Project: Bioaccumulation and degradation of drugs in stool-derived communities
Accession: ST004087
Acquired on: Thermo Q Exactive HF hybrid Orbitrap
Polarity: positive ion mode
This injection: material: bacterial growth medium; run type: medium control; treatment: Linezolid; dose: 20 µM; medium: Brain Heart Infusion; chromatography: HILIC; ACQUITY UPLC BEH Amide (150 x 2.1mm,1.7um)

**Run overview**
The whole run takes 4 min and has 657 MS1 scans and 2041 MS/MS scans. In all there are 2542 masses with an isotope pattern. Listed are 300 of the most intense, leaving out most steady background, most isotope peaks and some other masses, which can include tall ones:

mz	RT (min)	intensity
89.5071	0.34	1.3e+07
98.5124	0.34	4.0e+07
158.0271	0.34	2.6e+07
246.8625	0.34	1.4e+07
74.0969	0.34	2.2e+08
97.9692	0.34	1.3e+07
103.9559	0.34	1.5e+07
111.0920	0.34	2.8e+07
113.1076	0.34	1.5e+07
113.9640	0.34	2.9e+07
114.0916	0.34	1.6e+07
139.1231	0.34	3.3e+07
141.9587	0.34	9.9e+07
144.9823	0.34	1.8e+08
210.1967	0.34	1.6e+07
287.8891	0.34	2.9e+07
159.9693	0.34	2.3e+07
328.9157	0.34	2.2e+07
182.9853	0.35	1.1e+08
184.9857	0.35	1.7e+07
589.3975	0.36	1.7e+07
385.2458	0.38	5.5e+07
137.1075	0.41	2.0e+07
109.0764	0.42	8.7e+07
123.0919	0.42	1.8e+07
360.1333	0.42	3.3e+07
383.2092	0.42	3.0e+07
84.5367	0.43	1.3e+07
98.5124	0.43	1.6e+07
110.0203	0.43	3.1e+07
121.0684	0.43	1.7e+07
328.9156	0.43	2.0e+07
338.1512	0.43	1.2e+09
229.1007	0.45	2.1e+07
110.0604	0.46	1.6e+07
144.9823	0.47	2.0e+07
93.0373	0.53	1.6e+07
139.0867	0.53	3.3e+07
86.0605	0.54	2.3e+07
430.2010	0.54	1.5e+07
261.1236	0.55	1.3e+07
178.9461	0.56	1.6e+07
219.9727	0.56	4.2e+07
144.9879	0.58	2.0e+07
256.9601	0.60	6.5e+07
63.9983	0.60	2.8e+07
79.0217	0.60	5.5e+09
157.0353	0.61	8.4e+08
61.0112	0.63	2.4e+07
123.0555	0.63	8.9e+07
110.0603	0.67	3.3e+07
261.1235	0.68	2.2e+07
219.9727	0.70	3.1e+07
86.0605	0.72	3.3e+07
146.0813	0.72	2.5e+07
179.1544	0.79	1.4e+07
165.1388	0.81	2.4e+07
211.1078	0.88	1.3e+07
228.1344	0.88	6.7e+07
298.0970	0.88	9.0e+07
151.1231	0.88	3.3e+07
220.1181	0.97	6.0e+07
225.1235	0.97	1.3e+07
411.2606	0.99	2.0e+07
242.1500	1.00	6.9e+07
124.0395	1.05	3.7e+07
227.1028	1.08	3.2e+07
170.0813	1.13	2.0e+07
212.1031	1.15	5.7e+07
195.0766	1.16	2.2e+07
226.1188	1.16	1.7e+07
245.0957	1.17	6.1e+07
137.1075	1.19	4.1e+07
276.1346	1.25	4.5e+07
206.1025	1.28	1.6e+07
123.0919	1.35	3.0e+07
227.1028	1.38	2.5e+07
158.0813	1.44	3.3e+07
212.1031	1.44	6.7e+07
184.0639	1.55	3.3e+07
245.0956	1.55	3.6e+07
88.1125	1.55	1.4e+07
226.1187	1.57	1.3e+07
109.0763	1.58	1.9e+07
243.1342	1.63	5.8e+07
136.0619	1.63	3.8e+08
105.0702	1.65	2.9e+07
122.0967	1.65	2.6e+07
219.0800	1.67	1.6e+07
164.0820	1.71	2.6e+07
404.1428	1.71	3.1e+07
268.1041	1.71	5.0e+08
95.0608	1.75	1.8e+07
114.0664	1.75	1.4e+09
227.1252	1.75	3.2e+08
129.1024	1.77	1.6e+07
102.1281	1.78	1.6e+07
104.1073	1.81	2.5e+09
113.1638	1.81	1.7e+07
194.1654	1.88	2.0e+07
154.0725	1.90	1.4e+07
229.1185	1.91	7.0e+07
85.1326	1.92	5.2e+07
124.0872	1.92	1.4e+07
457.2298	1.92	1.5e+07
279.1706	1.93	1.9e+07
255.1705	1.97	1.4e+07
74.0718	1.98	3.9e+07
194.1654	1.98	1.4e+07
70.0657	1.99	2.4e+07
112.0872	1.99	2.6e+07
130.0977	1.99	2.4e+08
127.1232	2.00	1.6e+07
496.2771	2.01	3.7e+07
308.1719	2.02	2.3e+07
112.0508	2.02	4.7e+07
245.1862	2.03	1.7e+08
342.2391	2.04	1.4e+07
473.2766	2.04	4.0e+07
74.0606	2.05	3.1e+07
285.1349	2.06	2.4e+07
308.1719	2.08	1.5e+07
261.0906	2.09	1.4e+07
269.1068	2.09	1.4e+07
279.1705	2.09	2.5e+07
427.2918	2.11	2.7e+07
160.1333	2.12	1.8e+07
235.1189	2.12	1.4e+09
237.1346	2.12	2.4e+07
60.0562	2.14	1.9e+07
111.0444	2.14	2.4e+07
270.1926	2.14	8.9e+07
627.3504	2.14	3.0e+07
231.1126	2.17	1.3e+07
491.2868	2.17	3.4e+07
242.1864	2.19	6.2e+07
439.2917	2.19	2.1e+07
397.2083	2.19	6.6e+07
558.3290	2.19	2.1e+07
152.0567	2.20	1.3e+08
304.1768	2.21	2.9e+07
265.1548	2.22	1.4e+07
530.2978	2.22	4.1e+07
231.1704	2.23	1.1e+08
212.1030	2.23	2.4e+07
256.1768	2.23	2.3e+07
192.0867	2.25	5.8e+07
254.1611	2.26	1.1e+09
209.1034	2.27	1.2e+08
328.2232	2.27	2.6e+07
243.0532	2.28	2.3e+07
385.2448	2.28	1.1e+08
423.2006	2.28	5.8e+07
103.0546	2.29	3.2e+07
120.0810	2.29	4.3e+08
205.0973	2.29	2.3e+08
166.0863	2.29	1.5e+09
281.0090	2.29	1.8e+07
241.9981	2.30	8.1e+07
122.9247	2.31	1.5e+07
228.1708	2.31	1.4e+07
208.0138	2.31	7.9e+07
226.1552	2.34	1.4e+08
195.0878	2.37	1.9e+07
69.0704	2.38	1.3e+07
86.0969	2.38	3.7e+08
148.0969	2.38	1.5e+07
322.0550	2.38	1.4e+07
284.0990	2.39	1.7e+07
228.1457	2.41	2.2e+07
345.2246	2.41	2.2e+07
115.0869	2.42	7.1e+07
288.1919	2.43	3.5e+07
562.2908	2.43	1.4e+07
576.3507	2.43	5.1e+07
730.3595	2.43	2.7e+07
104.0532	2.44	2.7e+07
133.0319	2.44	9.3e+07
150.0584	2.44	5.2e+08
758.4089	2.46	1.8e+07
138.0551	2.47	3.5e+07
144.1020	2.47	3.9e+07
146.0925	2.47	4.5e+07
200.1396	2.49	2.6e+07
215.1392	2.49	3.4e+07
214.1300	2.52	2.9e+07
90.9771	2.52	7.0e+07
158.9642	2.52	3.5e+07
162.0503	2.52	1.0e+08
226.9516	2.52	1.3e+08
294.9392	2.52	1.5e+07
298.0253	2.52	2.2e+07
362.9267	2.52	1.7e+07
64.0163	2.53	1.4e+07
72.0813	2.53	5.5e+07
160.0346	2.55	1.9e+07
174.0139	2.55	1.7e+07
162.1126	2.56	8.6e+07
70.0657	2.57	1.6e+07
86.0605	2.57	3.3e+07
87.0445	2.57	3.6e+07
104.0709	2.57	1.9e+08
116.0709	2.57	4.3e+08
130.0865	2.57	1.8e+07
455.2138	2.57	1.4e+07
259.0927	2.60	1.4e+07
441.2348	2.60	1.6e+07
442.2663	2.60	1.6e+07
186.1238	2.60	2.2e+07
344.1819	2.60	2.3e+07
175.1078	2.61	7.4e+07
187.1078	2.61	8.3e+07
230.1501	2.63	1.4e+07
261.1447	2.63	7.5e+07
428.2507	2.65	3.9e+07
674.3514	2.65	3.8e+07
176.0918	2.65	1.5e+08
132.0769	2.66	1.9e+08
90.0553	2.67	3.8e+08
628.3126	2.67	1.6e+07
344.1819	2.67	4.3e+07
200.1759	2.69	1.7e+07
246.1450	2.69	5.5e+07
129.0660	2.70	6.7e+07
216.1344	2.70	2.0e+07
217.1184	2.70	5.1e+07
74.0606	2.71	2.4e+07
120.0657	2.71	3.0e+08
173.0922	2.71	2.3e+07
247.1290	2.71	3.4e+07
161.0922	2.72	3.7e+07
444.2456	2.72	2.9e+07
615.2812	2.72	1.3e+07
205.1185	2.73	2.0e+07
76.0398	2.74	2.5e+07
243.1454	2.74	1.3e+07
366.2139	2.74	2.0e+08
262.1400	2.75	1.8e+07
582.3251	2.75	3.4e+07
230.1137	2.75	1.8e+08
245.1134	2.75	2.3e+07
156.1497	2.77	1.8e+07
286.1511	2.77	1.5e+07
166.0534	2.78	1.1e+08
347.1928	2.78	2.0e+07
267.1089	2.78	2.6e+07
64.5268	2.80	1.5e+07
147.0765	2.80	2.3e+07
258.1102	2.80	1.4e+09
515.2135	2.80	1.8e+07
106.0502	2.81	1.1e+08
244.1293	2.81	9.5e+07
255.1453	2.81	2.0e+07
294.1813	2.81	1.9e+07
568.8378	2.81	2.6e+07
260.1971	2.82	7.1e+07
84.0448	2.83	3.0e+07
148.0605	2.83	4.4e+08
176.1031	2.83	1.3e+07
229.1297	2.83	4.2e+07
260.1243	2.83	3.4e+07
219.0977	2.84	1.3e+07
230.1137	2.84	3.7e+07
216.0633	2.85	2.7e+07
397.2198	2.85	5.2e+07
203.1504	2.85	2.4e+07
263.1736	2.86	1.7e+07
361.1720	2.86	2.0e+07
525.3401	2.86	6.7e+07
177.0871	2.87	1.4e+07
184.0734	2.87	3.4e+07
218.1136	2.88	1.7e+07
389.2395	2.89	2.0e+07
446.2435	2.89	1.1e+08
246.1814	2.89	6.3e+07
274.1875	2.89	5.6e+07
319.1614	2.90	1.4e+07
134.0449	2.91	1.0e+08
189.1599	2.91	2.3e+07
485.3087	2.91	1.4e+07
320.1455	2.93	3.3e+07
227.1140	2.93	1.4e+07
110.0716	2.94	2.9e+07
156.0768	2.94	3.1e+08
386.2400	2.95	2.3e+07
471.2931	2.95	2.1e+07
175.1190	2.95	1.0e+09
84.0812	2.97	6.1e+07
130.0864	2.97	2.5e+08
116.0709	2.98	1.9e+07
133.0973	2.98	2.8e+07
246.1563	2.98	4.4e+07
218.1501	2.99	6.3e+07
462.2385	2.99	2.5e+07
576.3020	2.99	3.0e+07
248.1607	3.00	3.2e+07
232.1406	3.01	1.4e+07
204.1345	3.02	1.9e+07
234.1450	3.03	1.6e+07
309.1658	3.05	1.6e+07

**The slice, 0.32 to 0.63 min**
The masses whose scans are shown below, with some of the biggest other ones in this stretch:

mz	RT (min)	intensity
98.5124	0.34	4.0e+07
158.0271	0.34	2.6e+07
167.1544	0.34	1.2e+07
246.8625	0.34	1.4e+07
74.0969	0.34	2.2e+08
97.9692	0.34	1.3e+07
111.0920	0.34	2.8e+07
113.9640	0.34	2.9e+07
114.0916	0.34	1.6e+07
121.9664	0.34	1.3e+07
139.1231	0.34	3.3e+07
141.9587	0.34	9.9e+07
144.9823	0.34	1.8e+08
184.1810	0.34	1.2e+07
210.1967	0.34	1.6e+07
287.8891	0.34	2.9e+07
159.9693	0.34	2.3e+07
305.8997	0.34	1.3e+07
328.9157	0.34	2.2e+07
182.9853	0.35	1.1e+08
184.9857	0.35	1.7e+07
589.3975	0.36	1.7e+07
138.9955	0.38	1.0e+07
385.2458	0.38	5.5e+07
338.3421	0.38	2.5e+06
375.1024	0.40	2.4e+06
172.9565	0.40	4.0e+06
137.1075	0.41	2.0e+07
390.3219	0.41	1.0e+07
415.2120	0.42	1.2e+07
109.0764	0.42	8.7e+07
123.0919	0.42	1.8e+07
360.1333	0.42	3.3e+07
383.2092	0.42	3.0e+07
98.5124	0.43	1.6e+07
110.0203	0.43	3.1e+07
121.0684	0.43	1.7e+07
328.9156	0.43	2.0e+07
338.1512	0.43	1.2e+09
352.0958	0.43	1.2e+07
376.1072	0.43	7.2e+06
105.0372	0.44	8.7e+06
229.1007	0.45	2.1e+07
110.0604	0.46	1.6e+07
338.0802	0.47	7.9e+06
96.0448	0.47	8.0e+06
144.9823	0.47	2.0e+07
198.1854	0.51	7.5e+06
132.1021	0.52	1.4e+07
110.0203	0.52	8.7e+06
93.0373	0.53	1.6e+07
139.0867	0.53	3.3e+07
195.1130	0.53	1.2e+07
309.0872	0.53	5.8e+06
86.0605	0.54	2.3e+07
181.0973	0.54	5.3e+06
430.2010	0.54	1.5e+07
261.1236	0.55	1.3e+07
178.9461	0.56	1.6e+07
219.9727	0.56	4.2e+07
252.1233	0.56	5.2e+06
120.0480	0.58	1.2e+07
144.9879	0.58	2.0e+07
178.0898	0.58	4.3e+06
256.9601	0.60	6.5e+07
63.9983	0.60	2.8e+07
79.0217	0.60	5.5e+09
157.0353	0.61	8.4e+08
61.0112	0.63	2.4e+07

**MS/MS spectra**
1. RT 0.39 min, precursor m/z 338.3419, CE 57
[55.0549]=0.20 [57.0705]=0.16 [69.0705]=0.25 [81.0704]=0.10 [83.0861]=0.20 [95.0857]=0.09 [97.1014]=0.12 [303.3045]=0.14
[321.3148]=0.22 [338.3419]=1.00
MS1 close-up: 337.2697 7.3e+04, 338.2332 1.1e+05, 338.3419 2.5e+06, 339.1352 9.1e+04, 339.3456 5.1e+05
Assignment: [M+H]+ of FA 22:1 amide, C22H43NO; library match, given at the level the spectrum supports. Class: fatty acid amide.
Peaks: 55.0549: C4H7+; 57.0705: C4H9+; 69.0705: C5H9+; 81.0704: C6H9+; 83.0861: C6H11+; 95.0857: C7H11+; 97.1014: C7H13+; 303.3045: C22H39+ (H2O + NH3 lost); 338.3419: C22H44NO+ precursor

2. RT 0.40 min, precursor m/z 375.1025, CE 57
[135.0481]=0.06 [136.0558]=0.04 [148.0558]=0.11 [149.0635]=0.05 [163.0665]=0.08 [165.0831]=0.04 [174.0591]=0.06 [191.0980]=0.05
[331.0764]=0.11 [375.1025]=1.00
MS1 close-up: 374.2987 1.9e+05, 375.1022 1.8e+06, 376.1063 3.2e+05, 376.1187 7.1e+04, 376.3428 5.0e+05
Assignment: Likely CS(=O)(=O)OCC1CN(c2ccc(N3CCOCC3)c(F)c2)C(=O)O1 (C15H19FN2O6S, [M+H]+). (p = 0.73). Likely class: Oxazinanes.
Structure candidates for C15H19FN2O6S [M+H]+, most likely first: 0.73 CS(=O)(=O)OCC1CN(c2ccc(N3CCOCC3)c(F)c2)C(=O)O1; 0.27 not listed
Peaks: 135.0481: C5H11O2S+; 136.0558: C8H7FN+; 148.0558: C9H7FN+; 149.0635: C6H13O2S+; 163.0665: C9H8FN2+; 165.0831: C9H10FN2+; 174.0591: C7H12NO2S+; 191.0980: C11H12FN2+ (C4H8O6S lost); 331.0764: C13H16FN2O5S+ (C2H4O lost); 375.1025: C15H20FN2O6S+ precursor

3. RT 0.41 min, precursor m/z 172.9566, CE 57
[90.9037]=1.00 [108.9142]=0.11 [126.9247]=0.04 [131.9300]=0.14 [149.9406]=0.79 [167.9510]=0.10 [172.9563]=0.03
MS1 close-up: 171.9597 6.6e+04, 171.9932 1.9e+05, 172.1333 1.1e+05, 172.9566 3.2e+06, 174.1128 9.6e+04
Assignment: Likely inorganic or metal-containing ion. (p = 0.80)

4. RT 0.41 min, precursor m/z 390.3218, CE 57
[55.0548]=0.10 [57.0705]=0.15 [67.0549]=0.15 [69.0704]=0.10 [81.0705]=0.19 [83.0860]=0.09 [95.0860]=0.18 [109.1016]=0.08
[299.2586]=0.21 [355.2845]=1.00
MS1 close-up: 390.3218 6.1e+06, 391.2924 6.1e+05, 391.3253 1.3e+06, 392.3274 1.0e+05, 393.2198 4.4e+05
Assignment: Tentatively the lipid MG 18:1;O (C21H40O5, [M+NH4]+). (p = 0.69).
Peaks: 55.0548: C4H7+; 57.0705: C4H9+; 67.0549: C5H7+; 69.0704: C5H9+; 81.0705: C6H9+; 83.0860: C6H11+; 95.0860: C7H11+; 109.1016: C8H13+; 299.2586: C18H35O3+ (C3H9NO2 lost); 355.2845: C21H39O4+ (H2O + NH3 lost)

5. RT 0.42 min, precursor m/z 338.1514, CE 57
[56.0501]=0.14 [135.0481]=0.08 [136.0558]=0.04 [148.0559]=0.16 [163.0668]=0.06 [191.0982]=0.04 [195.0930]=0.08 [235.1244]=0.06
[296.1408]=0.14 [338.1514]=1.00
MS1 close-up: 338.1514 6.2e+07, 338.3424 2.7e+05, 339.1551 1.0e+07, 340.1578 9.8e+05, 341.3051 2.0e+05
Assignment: Composition C16H21FN3O4+; not identified further. (p = 1.00). Likely class: Oxazinanes.
Peaks: 56.0501: C3H6N+; 135.0481: C8H6FN+•; 136.0558: C8H7FN+; 148.0559: C9H7FN+ (C7H14N2O4 lost); 163.0668: C9H8FN2+ (C7H13NO4 lost); 191.0982: C11H12FN2+ (C5H9NO4 lost); 235.1244: C13H16FN2O+ (C3H5NO3 lost); 296.1408: C14H19FN3O3+ (C2H2O lost); 338.1514: C16H21FN3O4+ precursor

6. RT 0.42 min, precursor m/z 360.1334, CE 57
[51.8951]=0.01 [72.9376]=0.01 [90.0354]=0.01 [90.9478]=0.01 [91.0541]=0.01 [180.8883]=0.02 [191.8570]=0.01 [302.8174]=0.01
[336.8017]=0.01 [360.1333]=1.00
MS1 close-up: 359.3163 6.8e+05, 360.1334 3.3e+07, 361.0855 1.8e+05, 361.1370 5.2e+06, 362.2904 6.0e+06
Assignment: Comes out with scan 5, and the two masses fit one molecule, C16H20FN3O4, as [M+H]+ there and [M+Na]+ here. The ion is then C16H20FN3NaO4+.

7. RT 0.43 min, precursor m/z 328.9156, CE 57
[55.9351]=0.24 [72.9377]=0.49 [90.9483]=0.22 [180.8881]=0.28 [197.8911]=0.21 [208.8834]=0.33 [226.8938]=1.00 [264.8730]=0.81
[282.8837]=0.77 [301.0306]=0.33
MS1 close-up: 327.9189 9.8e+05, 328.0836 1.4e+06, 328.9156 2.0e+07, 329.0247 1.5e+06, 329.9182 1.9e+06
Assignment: Likely inorganic or metal-containing ion. (p = 0.80)

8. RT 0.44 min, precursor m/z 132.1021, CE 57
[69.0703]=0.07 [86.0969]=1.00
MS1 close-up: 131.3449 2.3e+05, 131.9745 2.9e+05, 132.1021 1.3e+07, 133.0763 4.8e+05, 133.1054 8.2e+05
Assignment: Likely formula C6H13NO2 ([M+H]+, ion C6H14NO2+). (p = 0.82). Likely class: Carboxylic acids and derivatives.
Peaks: 69.0703: C5H9+ (CH5NO2 lost); 86.0969: C5H12N+ (CH2O2 lost)

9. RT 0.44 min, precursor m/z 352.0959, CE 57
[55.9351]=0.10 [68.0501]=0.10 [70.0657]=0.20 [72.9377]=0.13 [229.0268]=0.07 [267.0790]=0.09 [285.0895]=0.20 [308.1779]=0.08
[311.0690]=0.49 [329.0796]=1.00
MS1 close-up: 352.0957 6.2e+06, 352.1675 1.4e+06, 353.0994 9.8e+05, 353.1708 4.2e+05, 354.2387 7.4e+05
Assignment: Likely iron adduct ion: FeC14H22N3O4+. (p = 0.87)

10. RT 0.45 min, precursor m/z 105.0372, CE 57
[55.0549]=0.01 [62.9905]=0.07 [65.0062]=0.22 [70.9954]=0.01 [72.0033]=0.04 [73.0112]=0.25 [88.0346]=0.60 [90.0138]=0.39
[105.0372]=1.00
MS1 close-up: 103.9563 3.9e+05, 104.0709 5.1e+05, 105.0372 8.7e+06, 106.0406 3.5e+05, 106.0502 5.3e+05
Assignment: Likely formula C4H8OS ([M+H]+, ion C4H9OS+). (p = 0.90).
Peaks: 62.9905: CH3OS+ (C3H6 lost); 65.0062: CH5OS+ (C3H4 lost); 73.0112: C3H5S+ (CH4O lost); 105.0372: C4H9OS+ precursor

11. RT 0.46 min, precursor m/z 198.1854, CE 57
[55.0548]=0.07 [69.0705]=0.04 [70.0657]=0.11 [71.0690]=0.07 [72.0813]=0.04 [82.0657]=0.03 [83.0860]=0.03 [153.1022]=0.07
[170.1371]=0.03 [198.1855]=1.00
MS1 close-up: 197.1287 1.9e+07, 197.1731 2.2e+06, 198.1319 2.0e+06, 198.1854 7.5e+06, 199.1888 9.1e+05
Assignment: Tentatively Azacyclotridecan-2-one, O=C1CCCCCCCCCCCN1 (C12H23NO, [M+H]+). (p = 0.60).
Structure candidates, most likely first: 0.60 Azacyclotridecan-2-one, O=C1CCCCCCCCCCCN1 as [M+H]+; 0.03 5-aminododecanoic acid, CCCCCCCC(N)CCCC(=O)O as [M+H-H2O]+; 0.37 not listed
Peaks: 55.0548: C4H7+ (C8H17NO lost); 69.0705: C5H9+ (C7H15NO lost); 70.0657: C4H8N+ (C8H16O lost); 72.0813: C4H10N+ (C8H14O lost); 82.0657: C5H8N+ (C7H16O lost); 83.0860: C6H11+ (C6H13NO lost); 198.1855: C12H24NO+ precursor

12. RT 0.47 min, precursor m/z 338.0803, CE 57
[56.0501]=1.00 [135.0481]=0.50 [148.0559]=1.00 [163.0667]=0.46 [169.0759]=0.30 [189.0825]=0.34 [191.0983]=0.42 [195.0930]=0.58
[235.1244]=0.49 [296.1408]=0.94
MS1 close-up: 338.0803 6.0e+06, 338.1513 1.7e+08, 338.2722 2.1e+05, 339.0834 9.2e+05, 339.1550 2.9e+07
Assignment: Likely iron adduct ion: FeC13H20N3O4+. A better scan would help confirm this. (p = 0.76) The spectrum may be mixed.

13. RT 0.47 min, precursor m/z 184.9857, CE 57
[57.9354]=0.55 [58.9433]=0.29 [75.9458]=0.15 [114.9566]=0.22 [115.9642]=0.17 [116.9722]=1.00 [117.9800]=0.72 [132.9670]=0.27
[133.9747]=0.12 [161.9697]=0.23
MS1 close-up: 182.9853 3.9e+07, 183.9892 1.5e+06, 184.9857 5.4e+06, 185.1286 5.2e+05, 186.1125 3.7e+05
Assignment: Likely inorganic or metal-containing ion. (p = 0.80)

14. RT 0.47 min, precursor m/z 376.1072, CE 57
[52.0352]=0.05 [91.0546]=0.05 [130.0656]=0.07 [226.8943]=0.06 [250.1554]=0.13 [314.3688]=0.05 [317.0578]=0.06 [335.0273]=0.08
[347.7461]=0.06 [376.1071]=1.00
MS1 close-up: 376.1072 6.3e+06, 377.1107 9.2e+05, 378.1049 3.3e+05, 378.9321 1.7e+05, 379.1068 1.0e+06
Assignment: Elutes with scan 5, and the two masses fit one molecule, C16H20FN3O4, as [M+H]+ there and [M+K]+ here. So this ion is probably C16H20FKN3O4+.
Peaks: 91.0546: C7H7+; 130.0656: C9H8N+; 250.1554: C13H20N3O2+ (C3FKO2 lost); 317.0578: C13H13FKN3O3+•; 376.1071: C16H20FKN3O4+ precursor

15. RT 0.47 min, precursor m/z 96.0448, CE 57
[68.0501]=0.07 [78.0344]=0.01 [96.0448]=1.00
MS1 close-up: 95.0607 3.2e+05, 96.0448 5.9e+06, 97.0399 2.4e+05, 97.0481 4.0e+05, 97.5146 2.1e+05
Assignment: Tentatively 3-hydroxypyridine, Oc1cccnc1 (C5H5NO, [M+H]+). (p = 0.52).
Structure candidates for C5H5NO [M+H]+, most likely first: 0.52 3-hydroxypyridine, Oc1cccnc1; 0.10 4-Pyridinol, O=c1cc[nH]cc1; 0.38 not listed
Peaks: 68.0501: C4H6N+ (CO lost); 78.0344: C5H4N+ (H2O lost); 96.0448: C5H6NO+ precursor

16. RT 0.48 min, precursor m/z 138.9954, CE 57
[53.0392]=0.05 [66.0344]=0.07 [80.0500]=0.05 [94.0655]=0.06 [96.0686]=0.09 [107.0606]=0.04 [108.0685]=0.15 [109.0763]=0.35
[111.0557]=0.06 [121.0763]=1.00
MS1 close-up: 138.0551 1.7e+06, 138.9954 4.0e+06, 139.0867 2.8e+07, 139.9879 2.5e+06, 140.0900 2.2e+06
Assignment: Unknown. The spectrum may be mixed.

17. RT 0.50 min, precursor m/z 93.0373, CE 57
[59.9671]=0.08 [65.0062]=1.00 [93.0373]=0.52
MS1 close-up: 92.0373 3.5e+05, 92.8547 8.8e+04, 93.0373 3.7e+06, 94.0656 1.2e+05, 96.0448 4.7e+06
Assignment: Tentatively 1-methylsulfinylethane, CCS(C)=O (C3H8OS, [M+H]+). (p = 0.51).
Structure candidates for C3H8OS [M+H]+, most likely first: 0.51 1-methylsulfinylethane, CCS(C)=O; 0.49 not listed
Peaks: 65.0062: CH5OS+ (C2H4 lost); 93.0373: C3H9OS+ precursor

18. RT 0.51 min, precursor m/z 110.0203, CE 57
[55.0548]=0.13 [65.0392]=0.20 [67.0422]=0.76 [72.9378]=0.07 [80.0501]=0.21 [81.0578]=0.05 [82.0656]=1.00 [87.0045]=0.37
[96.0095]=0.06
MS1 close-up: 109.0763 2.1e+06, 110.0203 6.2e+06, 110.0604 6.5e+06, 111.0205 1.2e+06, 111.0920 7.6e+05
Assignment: Likely inorganic or metal-containing ion. A better scan would help confirm this. (p = 0.90) The spectrum may be mixed.

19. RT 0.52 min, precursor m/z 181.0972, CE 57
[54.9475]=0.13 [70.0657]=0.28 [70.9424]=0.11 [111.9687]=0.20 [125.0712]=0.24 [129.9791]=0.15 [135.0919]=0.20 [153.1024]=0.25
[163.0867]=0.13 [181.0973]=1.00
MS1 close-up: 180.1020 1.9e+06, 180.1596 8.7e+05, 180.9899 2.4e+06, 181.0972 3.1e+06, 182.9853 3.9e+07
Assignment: Best ion formula, uncertain: C9H13N2O2+. (p = 0.88) The spectrum may be mixed.
Peaks: 70.0657: C4H8N+ (C5H5NO2 lost); 125.0712: C6H9N2O+ (C3H4O lost); 135.0919: C8H11N2+ (CH2O2 lost); 153.1024: C8H13N2O+ (CO lost); 163.0867: C9H11N2O+ (H2O lost); 181.0973: C9H13N2O2+ precursor

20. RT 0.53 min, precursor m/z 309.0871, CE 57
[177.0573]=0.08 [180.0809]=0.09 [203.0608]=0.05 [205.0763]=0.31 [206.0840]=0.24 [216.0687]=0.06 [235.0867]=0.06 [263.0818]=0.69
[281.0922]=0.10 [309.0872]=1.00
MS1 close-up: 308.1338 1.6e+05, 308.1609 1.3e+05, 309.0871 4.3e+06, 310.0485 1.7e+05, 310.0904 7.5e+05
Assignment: Tentatively Flazin, O=C(O)c1cc2c([nH]c3ccccc32)c(-c2ccc(CO)o2)n1 (C17H12N2O4, [M+H]+). (p = 0.52).
Structure candidates for C17H12N2O4 [M+H]+, most likely first: 0.52 Flazin, O=C(O)c1cc2c([nH]c3ccccc32)c(-c2ccc(CO)o2)n1; 0.03 O=C1c2ncccc2-c2[nH]c(=O)c3cc(CO)c(CO)cc3c21; 0.45 not listed
Peaks: 177.0573: C13H7N+•; 180.0809: C13H10N+ (C4H3NO4 lost); 205.0763: C14H9N2+ (C3H4O4 lost); 206.0840: C14H10N2+•; 235.0867: C15H11N2O+ (C2H2O3 lost); 263.0818: C16H11N2O2+ (CH2O2 lost); 281.0922: C16H13N2O3+ (CO lost); 309.0872: C17H13N2O4+ precursor

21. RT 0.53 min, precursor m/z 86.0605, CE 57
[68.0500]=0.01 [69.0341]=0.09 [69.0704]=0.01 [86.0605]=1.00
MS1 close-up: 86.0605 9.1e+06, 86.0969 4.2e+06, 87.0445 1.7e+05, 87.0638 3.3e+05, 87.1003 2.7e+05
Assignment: [M+H]+ of C4H7NO; a weak lead is 2-Pyrrolidinone, OC1=NCCC1 or something close to it. (p = 0.67).
Structure candidates, most likely first: 0.44 2-Pyrrolidinone, OC1=NCCC1 as [M+H]+; 0.05 gamma-Aminobutyric acid, NCCCC(=O)O as [M+H-H2O]+; 0.51 not listed
Peaks: 68.0500: C4H6N+ (H2O lost); 69.0341: C4H5O+ (NH3 lost); 86.0605: C4H8NO+ precursor

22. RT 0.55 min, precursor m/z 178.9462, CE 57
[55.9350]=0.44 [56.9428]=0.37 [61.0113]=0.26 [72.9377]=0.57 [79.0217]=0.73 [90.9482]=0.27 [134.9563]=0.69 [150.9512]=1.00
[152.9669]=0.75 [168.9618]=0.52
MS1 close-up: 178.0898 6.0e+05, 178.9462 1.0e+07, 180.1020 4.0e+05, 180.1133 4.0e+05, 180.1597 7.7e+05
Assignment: Likely inorganic or metal-containing ion. (p = 0.80)

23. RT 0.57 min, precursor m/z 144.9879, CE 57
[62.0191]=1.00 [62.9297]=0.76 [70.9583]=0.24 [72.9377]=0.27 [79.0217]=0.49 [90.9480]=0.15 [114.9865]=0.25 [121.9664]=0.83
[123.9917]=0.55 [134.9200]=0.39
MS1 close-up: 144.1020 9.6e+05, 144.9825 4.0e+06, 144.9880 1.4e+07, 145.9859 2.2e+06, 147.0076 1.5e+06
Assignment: Likely inorganic or metal-containing ion. (p = 0.80)

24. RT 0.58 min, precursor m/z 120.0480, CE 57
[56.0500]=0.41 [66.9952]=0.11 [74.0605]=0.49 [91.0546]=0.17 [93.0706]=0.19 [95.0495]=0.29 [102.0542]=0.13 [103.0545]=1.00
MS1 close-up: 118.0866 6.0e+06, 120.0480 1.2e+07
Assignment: Best ion formula, uncertain: C4H10NOS+. This ion alone may not settle the call.

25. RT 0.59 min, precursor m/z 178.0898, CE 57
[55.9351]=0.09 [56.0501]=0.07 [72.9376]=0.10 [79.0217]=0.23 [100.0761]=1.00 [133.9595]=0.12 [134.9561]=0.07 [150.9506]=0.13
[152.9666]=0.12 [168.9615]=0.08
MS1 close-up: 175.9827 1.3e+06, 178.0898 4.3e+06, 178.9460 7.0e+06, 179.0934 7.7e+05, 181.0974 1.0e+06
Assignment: Likely formula C7H15NO2S ([M+H]+, ion C7H16NO2S+). A better scan would help confirm this. (p = 0.91).
Peaks: 56.0501: C3H6N+ (C4H10O2S lost); 79.0217: C2H7OS+ (C5H9NO lost); 100.0761: C5H10NO+ (C2H6OS lost)

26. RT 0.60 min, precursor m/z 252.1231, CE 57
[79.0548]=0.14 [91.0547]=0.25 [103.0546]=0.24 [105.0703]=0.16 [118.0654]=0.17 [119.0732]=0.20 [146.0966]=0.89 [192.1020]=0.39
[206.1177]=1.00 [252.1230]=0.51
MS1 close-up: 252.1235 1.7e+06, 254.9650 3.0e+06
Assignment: Likely formula C13H17NO4 ([M+H]+, ion C13H18NO4+). (p = 0.96).
Structure candidates for C13H17NO4 [M+H]+, most likely first: 0.10 COC(=O)C(C)NC(Cc1ccccc1)C(=O)O (in silico); 0.08 1-methyl hydrogen 3-phenyl-2(s),2'(s)-iminodipropionate, COC(=O)C(Cc1ccccc1)NC(C)C(=O)O; 0.04 CC(CC(=O)O)NC(Cc1ccccc1)C(=O)O (in silico); 0.78 not listed
Peaks: 79.0548: C6H7+ (C7H11NO4 lost); 91.0547: C7H7+ (C6H11NO4 lost); 103.0546: C8H7+ (C5H11NO4 lost); 105.0703: C8H9+ (C5H9NO4 lost); 118.0654: C8H8N+ (C5H10O4 lost); 119.0732: C8H9N+•; 146.0966: C10H12N+ (C3H6O4 lost); 192.1020: C11H14NO2+ (C2H4O2 lost); 206.1177: C12H16NO2+ (CH2O2 lost); 252.1230: C13H18NO4+ precursor

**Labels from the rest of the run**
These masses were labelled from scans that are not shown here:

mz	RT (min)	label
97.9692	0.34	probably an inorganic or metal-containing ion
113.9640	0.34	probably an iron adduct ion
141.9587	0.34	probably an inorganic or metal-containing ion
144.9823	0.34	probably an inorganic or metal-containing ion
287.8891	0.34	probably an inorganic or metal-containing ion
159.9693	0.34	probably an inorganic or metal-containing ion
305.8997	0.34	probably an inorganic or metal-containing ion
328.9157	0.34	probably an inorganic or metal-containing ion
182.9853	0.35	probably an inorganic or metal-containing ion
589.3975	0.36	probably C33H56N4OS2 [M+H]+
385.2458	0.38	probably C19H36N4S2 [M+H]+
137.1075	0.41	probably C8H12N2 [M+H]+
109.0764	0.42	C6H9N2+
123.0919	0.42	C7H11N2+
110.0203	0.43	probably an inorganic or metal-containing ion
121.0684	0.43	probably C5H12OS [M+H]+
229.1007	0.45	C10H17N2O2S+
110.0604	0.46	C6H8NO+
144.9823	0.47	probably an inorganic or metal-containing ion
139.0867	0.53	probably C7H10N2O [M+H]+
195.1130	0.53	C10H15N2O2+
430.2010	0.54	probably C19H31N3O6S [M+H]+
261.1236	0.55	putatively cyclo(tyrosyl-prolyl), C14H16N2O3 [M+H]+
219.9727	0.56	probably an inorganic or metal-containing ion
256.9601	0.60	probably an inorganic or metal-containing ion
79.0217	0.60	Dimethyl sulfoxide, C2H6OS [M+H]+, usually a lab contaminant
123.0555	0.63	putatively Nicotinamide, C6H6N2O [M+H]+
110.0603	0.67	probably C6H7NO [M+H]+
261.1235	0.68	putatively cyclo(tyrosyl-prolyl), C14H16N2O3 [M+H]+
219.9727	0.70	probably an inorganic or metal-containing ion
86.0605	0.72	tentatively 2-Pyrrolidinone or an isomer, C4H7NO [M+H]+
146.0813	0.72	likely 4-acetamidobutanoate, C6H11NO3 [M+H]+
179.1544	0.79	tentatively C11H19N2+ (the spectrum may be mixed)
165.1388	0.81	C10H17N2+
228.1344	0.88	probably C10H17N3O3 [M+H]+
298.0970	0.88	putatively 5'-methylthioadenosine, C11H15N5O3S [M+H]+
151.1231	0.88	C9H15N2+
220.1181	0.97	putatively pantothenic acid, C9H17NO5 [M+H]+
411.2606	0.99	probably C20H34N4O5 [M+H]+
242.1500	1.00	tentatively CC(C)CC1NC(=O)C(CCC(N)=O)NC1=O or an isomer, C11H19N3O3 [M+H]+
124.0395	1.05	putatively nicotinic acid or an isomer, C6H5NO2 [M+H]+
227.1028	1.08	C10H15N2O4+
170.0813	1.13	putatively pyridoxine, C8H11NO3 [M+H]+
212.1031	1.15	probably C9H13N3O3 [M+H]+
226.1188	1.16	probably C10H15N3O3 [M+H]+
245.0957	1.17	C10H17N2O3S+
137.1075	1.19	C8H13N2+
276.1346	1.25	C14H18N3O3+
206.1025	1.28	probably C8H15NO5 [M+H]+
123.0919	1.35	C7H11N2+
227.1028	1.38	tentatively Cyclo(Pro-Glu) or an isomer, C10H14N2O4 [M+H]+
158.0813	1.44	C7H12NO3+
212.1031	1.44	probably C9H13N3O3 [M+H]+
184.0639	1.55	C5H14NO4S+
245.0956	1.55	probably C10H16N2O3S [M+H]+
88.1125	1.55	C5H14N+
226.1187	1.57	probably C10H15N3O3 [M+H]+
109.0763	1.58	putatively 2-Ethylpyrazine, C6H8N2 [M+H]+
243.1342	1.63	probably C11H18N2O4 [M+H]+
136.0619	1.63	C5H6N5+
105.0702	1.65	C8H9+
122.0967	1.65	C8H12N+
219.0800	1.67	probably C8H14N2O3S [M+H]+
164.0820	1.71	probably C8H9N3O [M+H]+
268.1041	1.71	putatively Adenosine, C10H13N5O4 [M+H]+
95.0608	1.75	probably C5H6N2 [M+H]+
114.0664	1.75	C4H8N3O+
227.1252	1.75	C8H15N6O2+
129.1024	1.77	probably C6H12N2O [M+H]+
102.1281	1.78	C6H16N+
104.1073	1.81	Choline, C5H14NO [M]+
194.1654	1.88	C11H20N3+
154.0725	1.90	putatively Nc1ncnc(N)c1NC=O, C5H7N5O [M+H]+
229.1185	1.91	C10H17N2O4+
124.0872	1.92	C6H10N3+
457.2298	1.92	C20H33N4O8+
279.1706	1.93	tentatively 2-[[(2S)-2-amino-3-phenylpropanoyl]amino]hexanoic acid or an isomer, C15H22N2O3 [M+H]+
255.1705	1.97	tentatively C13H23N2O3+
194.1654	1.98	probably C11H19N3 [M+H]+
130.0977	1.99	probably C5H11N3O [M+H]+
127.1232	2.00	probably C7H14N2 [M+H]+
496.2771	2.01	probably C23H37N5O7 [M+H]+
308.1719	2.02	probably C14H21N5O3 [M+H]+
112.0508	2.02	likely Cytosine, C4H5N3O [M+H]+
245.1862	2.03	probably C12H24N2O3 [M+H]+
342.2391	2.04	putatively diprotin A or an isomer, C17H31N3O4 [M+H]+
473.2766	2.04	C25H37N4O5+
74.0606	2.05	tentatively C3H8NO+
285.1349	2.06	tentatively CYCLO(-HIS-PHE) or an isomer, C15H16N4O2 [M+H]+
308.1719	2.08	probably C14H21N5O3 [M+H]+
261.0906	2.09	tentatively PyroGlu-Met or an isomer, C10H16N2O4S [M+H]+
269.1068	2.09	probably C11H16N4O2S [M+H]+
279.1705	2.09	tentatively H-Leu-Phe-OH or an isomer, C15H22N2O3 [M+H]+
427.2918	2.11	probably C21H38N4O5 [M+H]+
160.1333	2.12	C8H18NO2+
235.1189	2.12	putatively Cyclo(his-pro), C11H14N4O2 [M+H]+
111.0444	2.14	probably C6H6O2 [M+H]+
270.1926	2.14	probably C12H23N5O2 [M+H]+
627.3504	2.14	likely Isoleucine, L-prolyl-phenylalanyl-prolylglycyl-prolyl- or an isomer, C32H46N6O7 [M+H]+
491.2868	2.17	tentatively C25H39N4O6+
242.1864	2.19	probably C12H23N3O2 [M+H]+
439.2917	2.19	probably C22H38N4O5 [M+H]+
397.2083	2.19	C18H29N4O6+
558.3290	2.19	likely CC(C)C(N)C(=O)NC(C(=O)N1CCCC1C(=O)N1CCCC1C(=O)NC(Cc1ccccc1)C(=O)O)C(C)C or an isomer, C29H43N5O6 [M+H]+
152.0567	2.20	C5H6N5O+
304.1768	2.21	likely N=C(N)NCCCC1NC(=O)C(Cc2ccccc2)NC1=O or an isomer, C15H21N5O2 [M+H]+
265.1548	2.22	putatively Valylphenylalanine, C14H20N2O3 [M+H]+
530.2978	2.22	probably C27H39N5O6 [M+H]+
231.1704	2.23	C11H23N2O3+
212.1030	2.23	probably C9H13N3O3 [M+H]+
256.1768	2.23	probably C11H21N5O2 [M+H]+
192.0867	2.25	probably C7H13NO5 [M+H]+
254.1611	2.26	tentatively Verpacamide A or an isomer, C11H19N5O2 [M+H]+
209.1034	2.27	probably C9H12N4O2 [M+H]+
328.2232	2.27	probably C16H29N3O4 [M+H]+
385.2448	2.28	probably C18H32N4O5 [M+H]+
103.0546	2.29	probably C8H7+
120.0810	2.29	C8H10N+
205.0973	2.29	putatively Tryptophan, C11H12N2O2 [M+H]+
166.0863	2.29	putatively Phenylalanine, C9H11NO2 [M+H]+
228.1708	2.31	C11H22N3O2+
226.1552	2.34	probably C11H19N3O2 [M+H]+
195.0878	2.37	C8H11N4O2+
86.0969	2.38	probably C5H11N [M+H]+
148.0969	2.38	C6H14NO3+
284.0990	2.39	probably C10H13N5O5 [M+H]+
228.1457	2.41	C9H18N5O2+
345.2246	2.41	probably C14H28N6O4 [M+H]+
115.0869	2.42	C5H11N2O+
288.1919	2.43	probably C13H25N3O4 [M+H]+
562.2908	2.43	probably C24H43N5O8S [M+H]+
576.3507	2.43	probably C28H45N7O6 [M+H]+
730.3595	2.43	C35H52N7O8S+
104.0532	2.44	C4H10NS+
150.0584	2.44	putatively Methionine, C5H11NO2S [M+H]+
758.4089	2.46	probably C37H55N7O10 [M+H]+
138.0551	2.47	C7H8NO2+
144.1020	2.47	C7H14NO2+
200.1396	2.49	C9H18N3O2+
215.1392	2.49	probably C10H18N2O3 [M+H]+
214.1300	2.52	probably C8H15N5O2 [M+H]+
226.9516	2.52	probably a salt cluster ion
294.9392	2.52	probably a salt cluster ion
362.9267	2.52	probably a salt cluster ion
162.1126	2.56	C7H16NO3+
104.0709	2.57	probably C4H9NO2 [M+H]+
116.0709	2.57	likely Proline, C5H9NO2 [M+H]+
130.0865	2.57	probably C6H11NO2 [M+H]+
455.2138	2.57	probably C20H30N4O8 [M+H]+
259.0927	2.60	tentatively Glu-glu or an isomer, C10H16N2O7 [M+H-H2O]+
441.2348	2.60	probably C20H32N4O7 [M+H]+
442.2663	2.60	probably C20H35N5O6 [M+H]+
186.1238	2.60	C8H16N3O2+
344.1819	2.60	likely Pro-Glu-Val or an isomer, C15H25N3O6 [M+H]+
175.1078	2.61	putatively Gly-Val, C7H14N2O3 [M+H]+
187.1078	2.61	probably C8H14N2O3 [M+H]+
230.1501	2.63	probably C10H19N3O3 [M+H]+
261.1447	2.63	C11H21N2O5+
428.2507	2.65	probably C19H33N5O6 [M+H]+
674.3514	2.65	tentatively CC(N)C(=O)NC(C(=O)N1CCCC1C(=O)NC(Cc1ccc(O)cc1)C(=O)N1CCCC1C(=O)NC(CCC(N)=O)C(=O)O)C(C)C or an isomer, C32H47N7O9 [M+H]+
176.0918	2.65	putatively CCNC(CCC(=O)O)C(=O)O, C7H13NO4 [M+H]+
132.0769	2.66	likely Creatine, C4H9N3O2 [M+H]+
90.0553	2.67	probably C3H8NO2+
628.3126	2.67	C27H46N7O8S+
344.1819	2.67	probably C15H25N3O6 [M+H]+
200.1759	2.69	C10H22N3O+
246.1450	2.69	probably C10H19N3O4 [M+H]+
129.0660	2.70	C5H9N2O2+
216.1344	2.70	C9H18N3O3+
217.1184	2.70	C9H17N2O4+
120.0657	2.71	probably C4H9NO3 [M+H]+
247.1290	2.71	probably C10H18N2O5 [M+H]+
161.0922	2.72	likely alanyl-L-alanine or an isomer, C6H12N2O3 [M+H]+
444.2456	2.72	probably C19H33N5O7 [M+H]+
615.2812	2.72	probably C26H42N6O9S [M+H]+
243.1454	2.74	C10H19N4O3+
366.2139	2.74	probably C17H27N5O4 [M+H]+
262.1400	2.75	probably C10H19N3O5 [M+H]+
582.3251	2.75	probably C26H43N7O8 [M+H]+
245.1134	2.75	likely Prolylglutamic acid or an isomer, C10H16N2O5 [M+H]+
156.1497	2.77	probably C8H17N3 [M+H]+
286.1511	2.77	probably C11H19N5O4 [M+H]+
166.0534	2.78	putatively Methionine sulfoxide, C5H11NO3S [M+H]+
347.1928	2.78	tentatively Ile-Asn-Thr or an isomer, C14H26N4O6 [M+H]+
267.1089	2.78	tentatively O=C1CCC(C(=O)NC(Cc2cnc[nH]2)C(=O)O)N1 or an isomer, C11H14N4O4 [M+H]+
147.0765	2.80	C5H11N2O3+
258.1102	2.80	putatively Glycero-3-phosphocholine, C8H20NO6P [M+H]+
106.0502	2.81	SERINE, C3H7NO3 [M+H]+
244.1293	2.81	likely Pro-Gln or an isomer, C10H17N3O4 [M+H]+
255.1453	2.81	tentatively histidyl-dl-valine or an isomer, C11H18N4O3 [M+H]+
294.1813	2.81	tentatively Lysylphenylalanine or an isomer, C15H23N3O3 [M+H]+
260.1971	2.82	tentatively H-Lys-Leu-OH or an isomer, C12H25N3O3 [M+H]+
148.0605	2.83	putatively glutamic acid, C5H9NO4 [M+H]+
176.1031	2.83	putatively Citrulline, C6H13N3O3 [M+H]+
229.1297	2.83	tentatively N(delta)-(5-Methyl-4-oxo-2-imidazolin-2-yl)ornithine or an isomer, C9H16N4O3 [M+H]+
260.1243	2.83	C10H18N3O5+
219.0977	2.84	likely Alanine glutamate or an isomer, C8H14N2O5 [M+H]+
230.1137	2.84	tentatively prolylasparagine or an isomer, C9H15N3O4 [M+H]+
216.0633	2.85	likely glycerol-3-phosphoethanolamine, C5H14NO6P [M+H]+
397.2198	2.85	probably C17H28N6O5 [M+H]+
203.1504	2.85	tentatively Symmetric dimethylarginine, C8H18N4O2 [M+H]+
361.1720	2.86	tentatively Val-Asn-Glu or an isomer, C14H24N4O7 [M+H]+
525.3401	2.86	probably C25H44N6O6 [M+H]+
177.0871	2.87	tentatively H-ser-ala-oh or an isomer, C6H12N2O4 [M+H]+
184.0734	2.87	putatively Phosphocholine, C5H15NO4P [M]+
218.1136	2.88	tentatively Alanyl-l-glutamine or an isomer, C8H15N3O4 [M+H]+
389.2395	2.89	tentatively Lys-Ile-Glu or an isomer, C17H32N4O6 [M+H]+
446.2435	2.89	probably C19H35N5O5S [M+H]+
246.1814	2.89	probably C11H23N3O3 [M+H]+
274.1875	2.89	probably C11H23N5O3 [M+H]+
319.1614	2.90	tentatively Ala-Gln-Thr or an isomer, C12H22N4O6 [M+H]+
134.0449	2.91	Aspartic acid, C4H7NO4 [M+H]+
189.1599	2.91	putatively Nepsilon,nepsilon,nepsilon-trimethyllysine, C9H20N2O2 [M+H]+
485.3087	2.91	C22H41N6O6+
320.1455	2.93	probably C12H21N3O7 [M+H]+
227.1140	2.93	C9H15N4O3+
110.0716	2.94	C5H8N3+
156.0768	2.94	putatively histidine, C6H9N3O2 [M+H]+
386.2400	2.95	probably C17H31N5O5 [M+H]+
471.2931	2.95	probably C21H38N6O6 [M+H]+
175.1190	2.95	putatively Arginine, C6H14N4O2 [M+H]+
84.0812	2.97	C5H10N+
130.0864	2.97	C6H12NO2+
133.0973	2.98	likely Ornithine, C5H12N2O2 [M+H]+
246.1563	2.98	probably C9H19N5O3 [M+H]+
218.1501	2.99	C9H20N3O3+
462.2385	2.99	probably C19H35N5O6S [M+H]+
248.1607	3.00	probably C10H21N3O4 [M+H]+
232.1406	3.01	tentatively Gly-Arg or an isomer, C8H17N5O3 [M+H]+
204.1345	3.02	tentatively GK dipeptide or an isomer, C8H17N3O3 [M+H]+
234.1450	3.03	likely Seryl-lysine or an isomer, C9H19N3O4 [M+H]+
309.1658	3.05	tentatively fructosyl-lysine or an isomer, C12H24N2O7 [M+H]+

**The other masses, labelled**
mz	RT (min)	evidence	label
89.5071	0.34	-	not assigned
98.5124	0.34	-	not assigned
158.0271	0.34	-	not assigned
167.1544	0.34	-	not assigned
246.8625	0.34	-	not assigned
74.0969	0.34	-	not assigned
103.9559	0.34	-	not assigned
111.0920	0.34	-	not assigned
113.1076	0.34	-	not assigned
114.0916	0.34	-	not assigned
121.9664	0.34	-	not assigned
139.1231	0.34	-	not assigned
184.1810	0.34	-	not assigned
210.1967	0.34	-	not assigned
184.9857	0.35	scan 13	probably an inorganic or metal-containing ion
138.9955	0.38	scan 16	not assigned
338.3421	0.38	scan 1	putatively FA 22:1 amide, C22H43NO [M+H]+, usually a lab contaminant
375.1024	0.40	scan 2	likely CS(=O)(=O)OCC1CN(c2ccc(N3CCOCC3)c(F)c2)C(=O)O1, C15H19FN2O6S [M+H]+
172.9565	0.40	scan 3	probably an inorganic or metal-containing ion
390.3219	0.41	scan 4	tentatively MG 18:1;O, C21H40O5 [M+NH4]+
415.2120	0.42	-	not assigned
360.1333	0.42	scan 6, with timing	probably [M+Na]+ of the molecule that gives 376.1072 (C16H20FN3O4)
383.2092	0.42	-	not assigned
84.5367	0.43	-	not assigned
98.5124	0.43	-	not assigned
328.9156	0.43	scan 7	probably an inorganic or metal-containing ion
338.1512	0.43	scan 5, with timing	probably [M+H]+ of the molecule that gives 376.1072 (C16H20FN3O4)
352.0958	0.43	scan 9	probably an iron adduct ion
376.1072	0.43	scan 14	probably C16H20FN3O4 [M+K]+
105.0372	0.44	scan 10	probably C4H8OS [M+H]+
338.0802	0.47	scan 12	probably an iron adduct ion
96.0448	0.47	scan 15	tentatively 3-hydroxypyridine, C5H5NO [M+H]+
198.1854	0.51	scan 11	tentatively Azacyclotridecan-2-one, C12H23NO [M+H]+, usually a lab contaminant
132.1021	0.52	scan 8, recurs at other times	probably C6H13NO2 [M+H]+ (perhaps background, or a peak's tail)
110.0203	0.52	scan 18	probably an inorganic or metal-containing ion
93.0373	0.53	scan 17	tentatively 1-methylsulfinylethane, C3H8OS [M+H]+
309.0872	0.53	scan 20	tentatively Flazin, C17H12N2O4 [M+H]+
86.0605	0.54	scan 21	tentatively 2-Pyrrolidinone or an isomer, C4H7NO [M+H]+
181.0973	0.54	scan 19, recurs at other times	tentatively C9H13N2O2+ (the spectrum may be mixed) (perhaps background, or a peak's tail)
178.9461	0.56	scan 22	probably an inorganic or metal-containing ion
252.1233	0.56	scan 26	probably C13H17NO4 [M+H]+
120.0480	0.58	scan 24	tentatively C4H10NOS+
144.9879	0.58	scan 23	probably an inorganic or metal-containing ion
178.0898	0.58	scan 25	probably C7H15NO2S [M+H]+
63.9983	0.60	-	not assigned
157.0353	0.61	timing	probably [2M+H]+ of the molecule that gives 79.0217 (Dimethyl sulfoxide), usually a lab contaminant
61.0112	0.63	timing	probably [M+H-H2O]+ of the molecule that gives 79.0217 (Dimethyl sulfoxide), usually a lab contaminant
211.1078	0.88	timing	probably [M+H-NH3]+ of the molecule that gives 228.1344 (C10H17N3O3)
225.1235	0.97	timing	probably [M+H-NH3]+ of the molecule that gives 242.1500 (tentatively CC(C)CC1NC(=O)C(CCC(N)=O)NC1=O or an isomer)
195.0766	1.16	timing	probably [M+H-NH3]+ of the molecule that gives 212.1031 (C9H13N3O3)
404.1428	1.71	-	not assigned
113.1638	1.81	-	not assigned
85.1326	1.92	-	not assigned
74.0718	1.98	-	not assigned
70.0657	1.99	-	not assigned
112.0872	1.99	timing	probably [M+H-H2O]+ of the molecule that gives 130.0977 (C5H11N3O)
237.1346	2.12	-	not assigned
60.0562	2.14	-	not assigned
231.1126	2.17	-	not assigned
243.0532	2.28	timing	probably [M+K]+ of the molecule that gives 205.0973 (putatively Tryptophan)
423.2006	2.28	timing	probably [M+K]+ of the molecule that gives 385.2448 (C18H32N4O5)
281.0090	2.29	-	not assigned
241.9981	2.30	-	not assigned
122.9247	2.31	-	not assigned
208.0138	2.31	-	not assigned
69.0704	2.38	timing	probably [M+H-NH3]+ of the molecule that gives 86.0969 (C5H11N)
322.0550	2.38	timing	probably [M+K]+ of the molecule that gives 284.0990 (C10H13N5O5)
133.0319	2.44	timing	probably [M+H-NH3]+ of the molecule that gives 150.0584 (putatively Methionine)
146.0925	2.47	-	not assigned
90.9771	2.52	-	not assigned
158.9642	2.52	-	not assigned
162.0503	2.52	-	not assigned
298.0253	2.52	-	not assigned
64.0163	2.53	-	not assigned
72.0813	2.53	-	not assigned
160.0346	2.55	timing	probably [M+2Na-H]+ of the molecule that gives 116.0709 (likely Proline)
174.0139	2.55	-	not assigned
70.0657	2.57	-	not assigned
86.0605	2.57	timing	probably [M+H-H2O]+ of the molecule that gives 104.0709 (C4H9NO2)
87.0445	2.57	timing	probably [M+H-NH3]+ of the molecule that gives 104.0709 (C4H9NO2)
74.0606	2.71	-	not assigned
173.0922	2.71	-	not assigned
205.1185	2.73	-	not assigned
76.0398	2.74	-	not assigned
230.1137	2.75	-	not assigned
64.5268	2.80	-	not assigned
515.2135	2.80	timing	probably [2M+H]+ of the molecule that gives 258.1102 (putatively Glycero-3-phosphocholine)
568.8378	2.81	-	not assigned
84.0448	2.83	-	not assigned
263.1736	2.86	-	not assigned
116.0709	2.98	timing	probably [M+H-NH3]+ of the molecule that gives 133.0973 (likely Ornithine)
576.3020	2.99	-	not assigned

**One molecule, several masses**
- At 0.43 min, 3 masses probably come from one molecule, C16H20FN3O4: 376.1072 [M+K]+, 338.1512 [M+H]+ and 360.1333 [M+Na]+.
- At 0.60 min, 3 masses probably come from one molecule, Dimethyl sulfoxide (C2H6OS), usually a lab contaminant: 79.0217 [M+H]+, 61.0112 [M+H-H2O]+ and 157.0353 [2M+H]+.
- At 0.88 min, 2 masses probably come from one molecule, C10H17N3O3: 228.1344 [M+H]+ and 211.1078 [M+H-NH3]+.
- At 1.00 min, 2 masses probably come from one molecule, tentatively CC(C)CC1NC(=O)C(CCC(N)=O)NC1=O or an isomer (C11H19N3O3): 242.1500 [M+H]+ and 225.1235 [M+H-NH3]+.
- At 1.15 min, 2 masses probably come from one molecule, C9H13N3O3: 212.1031 [M+H]+ and 195.0766 [M+H-NH3]+.
- At 1.99 min, 2 masses probably come from one molecule, C5H11N3O: 130.0977 [M+H]+ and 112.0872 [M+H-H2O]+.
- At 2.28 min, 2 masses probably come from one molecule, C18H32N4O5: 385.2448 [M+H]+ and 423.2006 [M+K]+.
- At 2.29 min, 2 masses probably come from one molecule, putatively Tryptophan (C11H12N2O2): 205.0973 [M+H]+ and 243.0532 [M+K]+.
- At 2.38 min, 2 masses probably come from one molecule, C5H11N: 86.0969 [M+H]+ and 69.0704 [M+H-NH3]+.
- At 2.39 min, 2 masses probably come from one molecule, C10H13N5O5: 284.0990 [M+H]+ and 322.0550 [M+K]+.
- At 2.44 min, 2 masses probably come from one molecule, putatively Methionine (C5H11NO2S): 150.0584 [M+H]+ and 133.0319 [M+H-NH3]+.
- At 2.57 min, 2 masses probably come from one molecule, likely Proline (C5H9NO2): 116.0709 [M+H]+ and 160.0346 [M+2Na-H]+.
- At 2.57 min, 3 masses probably come from one molecule, C4H9NO2: 104.0709 [M+H]+, 86.0605 [M+H-H2O]+ and 87.0445 [M+H-NH3]+.
- At 2.80 min, 2 masses probably come from one molecule, putatively Glycero-3-phosphocholine (C8H20NO6P): 258.1102 [M+H]+ and 515.2135 [2M+H]+.
- At 2.98 min, 2 masses probably come from one molecule, likely Ornithine (C5H12N2O2): 133.0973 [M+H]+ and 116.0709 [M+H-NH3]+.